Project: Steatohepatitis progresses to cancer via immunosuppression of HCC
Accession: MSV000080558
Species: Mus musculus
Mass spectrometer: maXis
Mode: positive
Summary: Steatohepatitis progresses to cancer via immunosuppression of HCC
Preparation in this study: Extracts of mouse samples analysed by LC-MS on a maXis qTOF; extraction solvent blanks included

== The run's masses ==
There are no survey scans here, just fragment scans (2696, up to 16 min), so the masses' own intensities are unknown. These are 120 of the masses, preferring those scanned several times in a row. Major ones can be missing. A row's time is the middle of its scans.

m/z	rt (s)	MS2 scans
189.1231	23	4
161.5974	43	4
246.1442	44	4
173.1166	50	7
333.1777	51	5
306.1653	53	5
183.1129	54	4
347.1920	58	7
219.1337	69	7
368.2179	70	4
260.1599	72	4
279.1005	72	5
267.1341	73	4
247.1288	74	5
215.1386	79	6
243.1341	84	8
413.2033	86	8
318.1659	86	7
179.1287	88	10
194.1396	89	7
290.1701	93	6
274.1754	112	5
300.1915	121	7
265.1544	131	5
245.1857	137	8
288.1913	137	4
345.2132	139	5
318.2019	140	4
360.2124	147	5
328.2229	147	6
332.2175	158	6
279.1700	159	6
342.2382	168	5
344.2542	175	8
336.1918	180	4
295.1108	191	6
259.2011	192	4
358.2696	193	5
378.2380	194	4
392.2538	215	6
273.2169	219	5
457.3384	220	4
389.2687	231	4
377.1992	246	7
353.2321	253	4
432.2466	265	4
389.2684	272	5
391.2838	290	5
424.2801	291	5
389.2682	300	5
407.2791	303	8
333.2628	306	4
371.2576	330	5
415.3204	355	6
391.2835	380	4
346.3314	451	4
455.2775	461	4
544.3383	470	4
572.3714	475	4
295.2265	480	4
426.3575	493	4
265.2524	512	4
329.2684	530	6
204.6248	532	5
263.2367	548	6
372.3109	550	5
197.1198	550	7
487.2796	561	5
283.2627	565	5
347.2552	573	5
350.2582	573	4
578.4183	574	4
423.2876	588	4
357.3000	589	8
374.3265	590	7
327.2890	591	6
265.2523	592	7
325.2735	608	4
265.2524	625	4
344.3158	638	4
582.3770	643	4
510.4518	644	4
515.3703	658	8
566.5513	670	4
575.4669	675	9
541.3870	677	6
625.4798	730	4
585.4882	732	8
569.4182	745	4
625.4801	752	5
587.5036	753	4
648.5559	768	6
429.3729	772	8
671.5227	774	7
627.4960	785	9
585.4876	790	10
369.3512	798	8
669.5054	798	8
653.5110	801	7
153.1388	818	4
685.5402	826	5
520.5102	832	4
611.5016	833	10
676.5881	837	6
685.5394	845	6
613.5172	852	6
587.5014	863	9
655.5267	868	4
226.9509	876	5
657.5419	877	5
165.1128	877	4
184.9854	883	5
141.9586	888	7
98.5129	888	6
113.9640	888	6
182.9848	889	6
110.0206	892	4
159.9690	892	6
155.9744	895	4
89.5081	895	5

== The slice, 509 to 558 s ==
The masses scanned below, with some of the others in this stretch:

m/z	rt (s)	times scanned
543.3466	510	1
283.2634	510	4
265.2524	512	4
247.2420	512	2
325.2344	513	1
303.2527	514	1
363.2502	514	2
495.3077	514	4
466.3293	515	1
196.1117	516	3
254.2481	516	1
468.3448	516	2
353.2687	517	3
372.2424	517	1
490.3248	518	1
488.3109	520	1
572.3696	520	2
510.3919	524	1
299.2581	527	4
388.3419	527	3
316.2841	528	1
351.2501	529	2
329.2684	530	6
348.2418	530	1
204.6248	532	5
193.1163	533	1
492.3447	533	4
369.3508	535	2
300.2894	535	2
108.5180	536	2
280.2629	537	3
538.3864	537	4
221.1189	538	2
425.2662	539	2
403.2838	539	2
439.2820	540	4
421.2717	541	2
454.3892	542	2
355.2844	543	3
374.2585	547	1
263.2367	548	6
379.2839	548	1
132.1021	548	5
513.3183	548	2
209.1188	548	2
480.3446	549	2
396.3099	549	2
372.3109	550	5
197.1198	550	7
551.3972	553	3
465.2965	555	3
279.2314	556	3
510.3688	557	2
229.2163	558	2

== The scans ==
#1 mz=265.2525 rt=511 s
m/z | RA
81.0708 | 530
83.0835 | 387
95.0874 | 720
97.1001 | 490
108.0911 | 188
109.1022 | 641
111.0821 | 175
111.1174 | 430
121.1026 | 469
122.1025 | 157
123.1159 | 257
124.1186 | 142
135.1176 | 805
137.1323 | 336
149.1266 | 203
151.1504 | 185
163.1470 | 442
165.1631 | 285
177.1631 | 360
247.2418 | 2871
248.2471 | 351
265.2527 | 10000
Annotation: Ion C18H33O+, likely [M+H-H2O]+ of C18H34O2; structure open. A better scan would help confirm this. (p = 0.79)

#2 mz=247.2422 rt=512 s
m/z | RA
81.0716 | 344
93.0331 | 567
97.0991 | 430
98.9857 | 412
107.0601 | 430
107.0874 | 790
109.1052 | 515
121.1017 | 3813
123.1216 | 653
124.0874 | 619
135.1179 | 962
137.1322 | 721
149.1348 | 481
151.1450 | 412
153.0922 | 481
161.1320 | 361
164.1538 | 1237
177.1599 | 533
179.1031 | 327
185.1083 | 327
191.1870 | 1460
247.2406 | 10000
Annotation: Comes out with scan 1, and together they fit one molecule, C18H34O2, as [M+H-H2O]+ there and [M+H-2H2O]+ here. From this scan alone: Small ions: 161.1320 C12H17+, 137.1322 C10H17+, 121.1017 C9H13+.

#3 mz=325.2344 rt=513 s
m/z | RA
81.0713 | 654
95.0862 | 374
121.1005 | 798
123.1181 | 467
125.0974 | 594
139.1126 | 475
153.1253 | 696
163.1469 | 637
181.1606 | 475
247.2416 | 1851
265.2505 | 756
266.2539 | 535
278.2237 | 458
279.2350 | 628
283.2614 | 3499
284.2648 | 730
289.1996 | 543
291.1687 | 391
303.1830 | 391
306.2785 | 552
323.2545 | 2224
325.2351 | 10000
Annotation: Composition C17H34NaO4+; not identified further. Another ion of the same compound would help confirm this.

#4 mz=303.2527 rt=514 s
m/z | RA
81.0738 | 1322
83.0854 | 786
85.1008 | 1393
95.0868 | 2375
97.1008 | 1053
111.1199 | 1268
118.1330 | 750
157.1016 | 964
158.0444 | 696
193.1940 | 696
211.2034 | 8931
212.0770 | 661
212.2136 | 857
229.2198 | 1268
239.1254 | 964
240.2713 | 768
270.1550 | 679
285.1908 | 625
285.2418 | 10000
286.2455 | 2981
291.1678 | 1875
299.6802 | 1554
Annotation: Composition C17H35O4+; not identified further. A better scan would help confirm this. Some main peaks are unassigned, so the spectrum may be mixed.

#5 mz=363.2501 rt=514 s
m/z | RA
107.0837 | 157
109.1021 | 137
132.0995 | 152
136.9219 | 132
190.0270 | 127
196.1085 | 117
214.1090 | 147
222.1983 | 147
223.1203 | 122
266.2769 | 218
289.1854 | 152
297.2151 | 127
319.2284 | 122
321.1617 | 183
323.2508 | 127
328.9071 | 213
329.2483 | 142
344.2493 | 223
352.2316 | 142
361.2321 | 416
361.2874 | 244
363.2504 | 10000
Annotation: Tentative composition C20H36NaO4+. A better scan would help confirm this.

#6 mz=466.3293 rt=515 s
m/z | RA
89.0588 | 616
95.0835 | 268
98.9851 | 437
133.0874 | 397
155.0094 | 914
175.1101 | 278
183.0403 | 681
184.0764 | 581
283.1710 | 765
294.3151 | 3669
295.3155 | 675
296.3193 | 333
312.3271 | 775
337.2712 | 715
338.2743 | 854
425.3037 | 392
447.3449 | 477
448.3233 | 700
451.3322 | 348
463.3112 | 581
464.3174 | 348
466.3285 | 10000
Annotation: Probably LPE O-18:1, C23H48NO6P, as [M+H]+.

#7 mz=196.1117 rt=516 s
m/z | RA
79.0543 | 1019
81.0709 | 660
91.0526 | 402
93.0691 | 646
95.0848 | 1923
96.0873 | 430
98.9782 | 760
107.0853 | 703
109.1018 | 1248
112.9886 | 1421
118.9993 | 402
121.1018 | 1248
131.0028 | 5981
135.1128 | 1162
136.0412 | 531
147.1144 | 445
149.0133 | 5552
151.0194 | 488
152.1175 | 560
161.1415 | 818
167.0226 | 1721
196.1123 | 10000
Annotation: Tentative composition C14H14N+. May be an in-source fragment. Some main peaks are unassigned, so the spectrum may be mixed.

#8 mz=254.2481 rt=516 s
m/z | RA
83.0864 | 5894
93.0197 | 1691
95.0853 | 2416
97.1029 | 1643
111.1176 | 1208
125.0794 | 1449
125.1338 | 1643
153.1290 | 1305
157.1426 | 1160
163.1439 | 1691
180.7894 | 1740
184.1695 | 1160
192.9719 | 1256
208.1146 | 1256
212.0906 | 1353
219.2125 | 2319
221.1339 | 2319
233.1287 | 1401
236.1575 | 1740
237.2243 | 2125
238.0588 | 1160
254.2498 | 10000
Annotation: Precursor loses H2O + NH3 to 219.2125. Small ions: 111.1176 C8H15+, 95.0853 C7H11+.

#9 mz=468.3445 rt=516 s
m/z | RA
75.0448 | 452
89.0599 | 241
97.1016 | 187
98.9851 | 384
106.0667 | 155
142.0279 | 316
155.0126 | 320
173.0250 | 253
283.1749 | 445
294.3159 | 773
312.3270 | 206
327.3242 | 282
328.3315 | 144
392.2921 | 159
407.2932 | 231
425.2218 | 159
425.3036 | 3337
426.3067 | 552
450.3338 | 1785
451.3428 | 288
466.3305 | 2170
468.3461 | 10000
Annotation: Probably LPE O-18:0, C23H50NO6P, as [M+H]+. (p = 0.73)

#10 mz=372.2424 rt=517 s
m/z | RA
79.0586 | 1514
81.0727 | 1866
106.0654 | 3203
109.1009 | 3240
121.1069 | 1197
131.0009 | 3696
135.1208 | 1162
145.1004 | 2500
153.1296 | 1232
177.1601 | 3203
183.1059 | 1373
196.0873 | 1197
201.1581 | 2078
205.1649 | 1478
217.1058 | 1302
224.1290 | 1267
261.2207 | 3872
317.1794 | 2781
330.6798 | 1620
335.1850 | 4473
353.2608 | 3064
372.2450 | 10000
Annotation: Small ions: 109.1009 C8H13+, 106.0654 C7H8N+.

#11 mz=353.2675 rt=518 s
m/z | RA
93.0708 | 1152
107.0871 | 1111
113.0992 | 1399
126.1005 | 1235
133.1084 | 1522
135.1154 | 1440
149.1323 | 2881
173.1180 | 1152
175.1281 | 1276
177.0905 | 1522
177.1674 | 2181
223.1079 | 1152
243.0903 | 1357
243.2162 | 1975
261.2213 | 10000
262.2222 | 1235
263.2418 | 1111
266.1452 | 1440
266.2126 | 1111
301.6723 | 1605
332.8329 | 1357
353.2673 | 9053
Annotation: Tentative composition C21H37O4+.

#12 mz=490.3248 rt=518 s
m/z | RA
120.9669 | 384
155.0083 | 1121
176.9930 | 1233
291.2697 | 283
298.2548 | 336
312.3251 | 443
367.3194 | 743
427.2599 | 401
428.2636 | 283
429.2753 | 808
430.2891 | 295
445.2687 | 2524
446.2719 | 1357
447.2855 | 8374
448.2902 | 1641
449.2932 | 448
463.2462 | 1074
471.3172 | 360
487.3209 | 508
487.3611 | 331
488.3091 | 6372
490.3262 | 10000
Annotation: A weak lead: LPE O-18:0, C23H50NO6P, [M+Na]+. A better scan would help confirm this. (p = 0.54)

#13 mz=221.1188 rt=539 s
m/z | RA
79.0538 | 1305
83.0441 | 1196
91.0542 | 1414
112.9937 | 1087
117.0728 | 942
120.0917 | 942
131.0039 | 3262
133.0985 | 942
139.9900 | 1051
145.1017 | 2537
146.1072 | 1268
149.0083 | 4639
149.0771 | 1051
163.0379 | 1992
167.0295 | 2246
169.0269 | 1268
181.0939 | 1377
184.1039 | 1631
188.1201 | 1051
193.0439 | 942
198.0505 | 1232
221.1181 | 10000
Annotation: Small ions: 145.1017 C11H13+, 91.0542 C7H7+, 79.0538 C6H7+. Possible markers: 91.0542 (benzyl or tropylium).

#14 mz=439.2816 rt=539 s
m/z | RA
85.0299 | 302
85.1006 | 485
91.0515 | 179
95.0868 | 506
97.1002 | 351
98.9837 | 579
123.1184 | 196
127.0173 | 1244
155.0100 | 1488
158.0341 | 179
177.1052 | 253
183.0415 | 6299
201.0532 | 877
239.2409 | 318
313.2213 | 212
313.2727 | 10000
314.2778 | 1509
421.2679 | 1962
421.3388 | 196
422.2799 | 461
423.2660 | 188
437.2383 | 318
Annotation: Tentatively CCCCCCCCCCCCCCCC(=O)OCC(O)COP(=O)(O)OCC or a related isomer (C21H43O7P, [M+H]+). (p = 0.65) Class: Glycerophospholipids.

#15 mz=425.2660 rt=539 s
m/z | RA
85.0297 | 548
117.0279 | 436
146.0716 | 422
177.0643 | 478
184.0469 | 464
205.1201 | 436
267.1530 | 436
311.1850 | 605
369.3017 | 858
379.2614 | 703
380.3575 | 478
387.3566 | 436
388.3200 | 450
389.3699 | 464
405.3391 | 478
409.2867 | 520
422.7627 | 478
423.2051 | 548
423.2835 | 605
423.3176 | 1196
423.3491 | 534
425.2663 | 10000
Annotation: Tentative composition C25H38NaO4+. Another ion of the same compound would help confirm this.

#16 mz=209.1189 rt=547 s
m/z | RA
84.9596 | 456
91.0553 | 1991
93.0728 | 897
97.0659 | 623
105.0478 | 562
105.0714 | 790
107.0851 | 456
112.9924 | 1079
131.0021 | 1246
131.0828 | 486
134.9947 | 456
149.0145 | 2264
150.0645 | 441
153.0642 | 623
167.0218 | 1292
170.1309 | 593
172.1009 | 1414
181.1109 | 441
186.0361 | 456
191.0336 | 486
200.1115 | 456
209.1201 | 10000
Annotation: No annotation.

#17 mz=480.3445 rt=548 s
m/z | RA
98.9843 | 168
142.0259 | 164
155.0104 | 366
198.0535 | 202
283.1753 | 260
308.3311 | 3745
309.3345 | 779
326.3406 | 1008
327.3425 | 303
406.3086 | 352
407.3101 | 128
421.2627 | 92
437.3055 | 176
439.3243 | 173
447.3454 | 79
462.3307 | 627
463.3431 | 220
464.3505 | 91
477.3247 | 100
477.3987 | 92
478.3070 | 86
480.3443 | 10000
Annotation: Ion C24H51NO6P+, likely [M+H]+ of C24H50NO6P; structure open. (p = 0.96). Class: Glycerophospholipids.
Possible structures (probability): CCCCCCCCCCCCCCC=CC(C[N+](C)(C)C)OP(=O)(O)OCC(O)CO as [M+H]+ 0.05; CCCCCCCCC=CCCCCCCCCCNCCOP(=O)(O)OCC(O)CO as [M+H]+ (in silico) 0.05; none of these 0.90

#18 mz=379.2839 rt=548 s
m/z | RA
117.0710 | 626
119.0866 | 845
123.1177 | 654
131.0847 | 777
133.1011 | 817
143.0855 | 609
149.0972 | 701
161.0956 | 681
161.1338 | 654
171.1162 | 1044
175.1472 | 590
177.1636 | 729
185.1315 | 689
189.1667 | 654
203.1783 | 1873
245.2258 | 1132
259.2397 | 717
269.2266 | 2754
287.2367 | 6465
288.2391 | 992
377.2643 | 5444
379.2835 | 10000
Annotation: Tentative composition C23H39O4+. A better scan would help confirm this. (p = 0.79)

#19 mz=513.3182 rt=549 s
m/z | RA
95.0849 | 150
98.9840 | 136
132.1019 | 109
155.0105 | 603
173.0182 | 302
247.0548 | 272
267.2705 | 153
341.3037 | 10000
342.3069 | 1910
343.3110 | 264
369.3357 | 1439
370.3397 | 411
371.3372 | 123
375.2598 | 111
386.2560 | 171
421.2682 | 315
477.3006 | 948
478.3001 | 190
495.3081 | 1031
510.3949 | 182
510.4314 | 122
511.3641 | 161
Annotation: Composition C24H50O9P+; not identified further.

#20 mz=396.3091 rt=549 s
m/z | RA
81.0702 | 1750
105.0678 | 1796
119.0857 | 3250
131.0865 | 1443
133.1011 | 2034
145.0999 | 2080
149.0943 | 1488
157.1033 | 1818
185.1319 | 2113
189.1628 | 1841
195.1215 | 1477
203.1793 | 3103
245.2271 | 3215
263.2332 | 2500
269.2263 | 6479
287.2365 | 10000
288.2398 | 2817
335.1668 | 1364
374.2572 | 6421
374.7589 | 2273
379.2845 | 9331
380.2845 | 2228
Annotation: Probably MG 20:4, C23H38O4, as [M+NH4]+. (p = 0.76)

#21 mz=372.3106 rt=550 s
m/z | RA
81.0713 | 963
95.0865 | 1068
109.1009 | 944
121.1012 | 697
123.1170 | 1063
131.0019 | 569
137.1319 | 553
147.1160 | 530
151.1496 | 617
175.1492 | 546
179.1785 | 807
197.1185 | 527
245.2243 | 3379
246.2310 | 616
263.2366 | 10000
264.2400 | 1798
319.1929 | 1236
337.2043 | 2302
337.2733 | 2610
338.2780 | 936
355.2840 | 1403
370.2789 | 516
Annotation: A weak lead: MG 18:2, C21H38O4, [M+NH4]+. A better scan would help confirm this. (p = 0.60)

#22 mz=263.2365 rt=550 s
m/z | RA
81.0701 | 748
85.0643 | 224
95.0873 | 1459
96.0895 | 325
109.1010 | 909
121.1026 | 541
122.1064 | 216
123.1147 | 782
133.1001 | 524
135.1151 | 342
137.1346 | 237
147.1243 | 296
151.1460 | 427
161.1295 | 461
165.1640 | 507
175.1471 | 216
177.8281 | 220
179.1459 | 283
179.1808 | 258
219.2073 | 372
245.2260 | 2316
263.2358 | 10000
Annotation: Composition C18H31O+; not identified further. A better scan would help confirm this.

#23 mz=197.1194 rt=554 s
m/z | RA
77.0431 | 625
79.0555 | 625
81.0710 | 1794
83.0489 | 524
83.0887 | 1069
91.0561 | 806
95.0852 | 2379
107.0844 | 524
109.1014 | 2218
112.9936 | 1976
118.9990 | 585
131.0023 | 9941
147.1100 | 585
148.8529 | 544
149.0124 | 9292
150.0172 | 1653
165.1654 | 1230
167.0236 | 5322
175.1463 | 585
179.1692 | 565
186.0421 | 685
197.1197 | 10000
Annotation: Small ions: 109.1014 C8H13+.

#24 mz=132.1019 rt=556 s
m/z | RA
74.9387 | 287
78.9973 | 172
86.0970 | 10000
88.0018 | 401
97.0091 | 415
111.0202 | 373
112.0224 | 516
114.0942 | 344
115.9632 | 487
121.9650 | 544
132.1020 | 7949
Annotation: Ion C6H14NO2+, likely [M+H]+ of C6H13NO2; structure open. (p = 0.93). Class: Carboxylic acids and derivatives. A better scan would help confirm this.
Possible structures for C6H13NO2 [M+H]+ (probability): Leucine, CC(C)CC(N)C(=O)O 0.12; Isoleucine, CCC(C)C(N)C(=O)O 0.06; Norleucine, CCCCC(N)C(=O)O 0.04; none of these 0.78

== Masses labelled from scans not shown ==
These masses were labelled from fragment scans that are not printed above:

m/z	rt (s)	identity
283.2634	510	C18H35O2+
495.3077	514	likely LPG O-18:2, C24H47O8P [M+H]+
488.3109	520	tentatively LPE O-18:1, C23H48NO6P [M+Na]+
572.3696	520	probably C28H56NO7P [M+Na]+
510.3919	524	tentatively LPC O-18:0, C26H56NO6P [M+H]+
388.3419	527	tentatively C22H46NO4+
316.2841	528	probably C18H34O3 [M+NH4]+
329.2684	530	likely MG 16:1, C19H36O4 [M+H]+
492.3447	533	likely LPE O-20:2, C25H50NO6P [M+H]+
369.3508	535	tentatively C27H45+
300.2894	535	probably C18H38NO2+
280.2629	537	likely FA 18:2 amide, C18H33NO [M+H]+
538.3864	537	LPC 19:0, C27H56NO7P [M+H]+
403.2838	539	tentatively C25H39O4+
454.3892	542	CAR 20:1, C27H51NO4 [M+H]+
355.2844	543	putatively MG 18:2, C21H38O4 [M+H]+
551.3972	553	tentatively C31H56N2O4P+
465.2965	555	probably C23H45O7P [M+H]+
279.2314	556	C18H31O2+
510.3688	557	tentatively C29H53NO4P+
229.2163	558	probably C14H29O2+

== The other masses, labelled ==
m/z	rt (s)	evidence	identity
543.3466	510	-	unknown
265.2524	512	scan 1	probably C18H34O2 [M+H-H2O]+
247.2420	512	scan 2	unknown
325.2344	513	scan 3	probably C17H34NaO4+
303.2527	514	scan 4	probably C17H35O4+ (the spectrum may be mixed)
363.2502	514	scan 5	tentatively C20H36NaO4+
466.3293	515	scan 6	likely LPE O-18:1, C23H48NO6P [M+H]+
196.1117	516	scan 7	tentatively C14H14N+ (the spectrum may be mixed)
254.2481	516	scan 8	unknown
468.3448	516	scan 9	likely LPE O-18:0, C23H50NO6P [M+H]+
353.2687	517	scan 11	tentatively C21H37O4+
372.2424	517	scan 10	unknown
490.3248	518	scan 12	tentatively LPE O-18:0, C23H50NO6P [M+Na]+
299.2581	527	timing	probably [M+H]+ of the molecule that gives 316.2841 (C18H34O3)
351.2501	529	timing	probably [M+Na]+ of the molecule that gives 329.2684 (likely MG 16:1)
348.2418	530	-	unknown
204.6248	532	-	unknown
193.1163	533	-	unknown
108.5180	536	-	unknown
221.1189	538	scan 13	unknown
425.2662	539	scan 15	tentatively C25H38NaO4+
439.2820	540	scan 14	tentatively CCCCCCCCCCCCCCCC(=O)OCC(O)COP(=O)(O)OCC or an isomer, C21H43O7P [M+H]+
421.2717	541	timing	probably [M+H-H2O]+ of the molecule that gives 439.2820 (tentatively CCCCCCCCCCCCCCCC(=O)OCC(O)COP(=O)(O)OCC or an isomer)
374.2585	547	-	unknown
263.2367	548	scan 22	probably C18H31O+
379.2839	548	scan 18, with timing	probably [M+H]+ of the molecule that gives 396.3099 (likely MG 20:4)
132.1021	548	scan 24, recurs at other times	probably C6H13NO2 [M+H]+ (perhaps background, or a peak's tail)
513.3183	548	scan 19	probably C24H50O9P+
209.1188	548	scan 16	unknown
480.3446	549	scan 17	probably C24H50NO6P [M+H]+
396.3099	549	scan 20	likely MG 20:4, C23H38O4 [M+NH4]+
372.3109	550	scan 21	tentatively MG 18:2, C21H38O4 [M+NH4]+
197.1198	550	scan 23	unknown

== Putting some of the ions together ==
- At 528 s, 2 masses probably come from one molecule, C18H34O3: 316.2841 [M+NH4]+ and 299.2581 [M+H]+.
- At 530 s, 2 masses probably come from one molecule, likely MG 16:1 (C19H36O4): 329.2684 [M+H]+ and 351.2501 [M+Na]+.
- At 540 s, 2 masses probably come from one molecule, tentatively CCCCCCCCCCCCCCCC(=O)OCC(O)COP(=O)(O)OCC or an isomer (C21H43O7P): 439.2820 [M+H]+ and 421.2717 [M+H-H2O]+.
- At 549 s, 2 masses probably come from one molecule, likely MG 20:4 (C23H38O4): 396.3099 [M+NH4]+ and 379.2839 [M+H]+.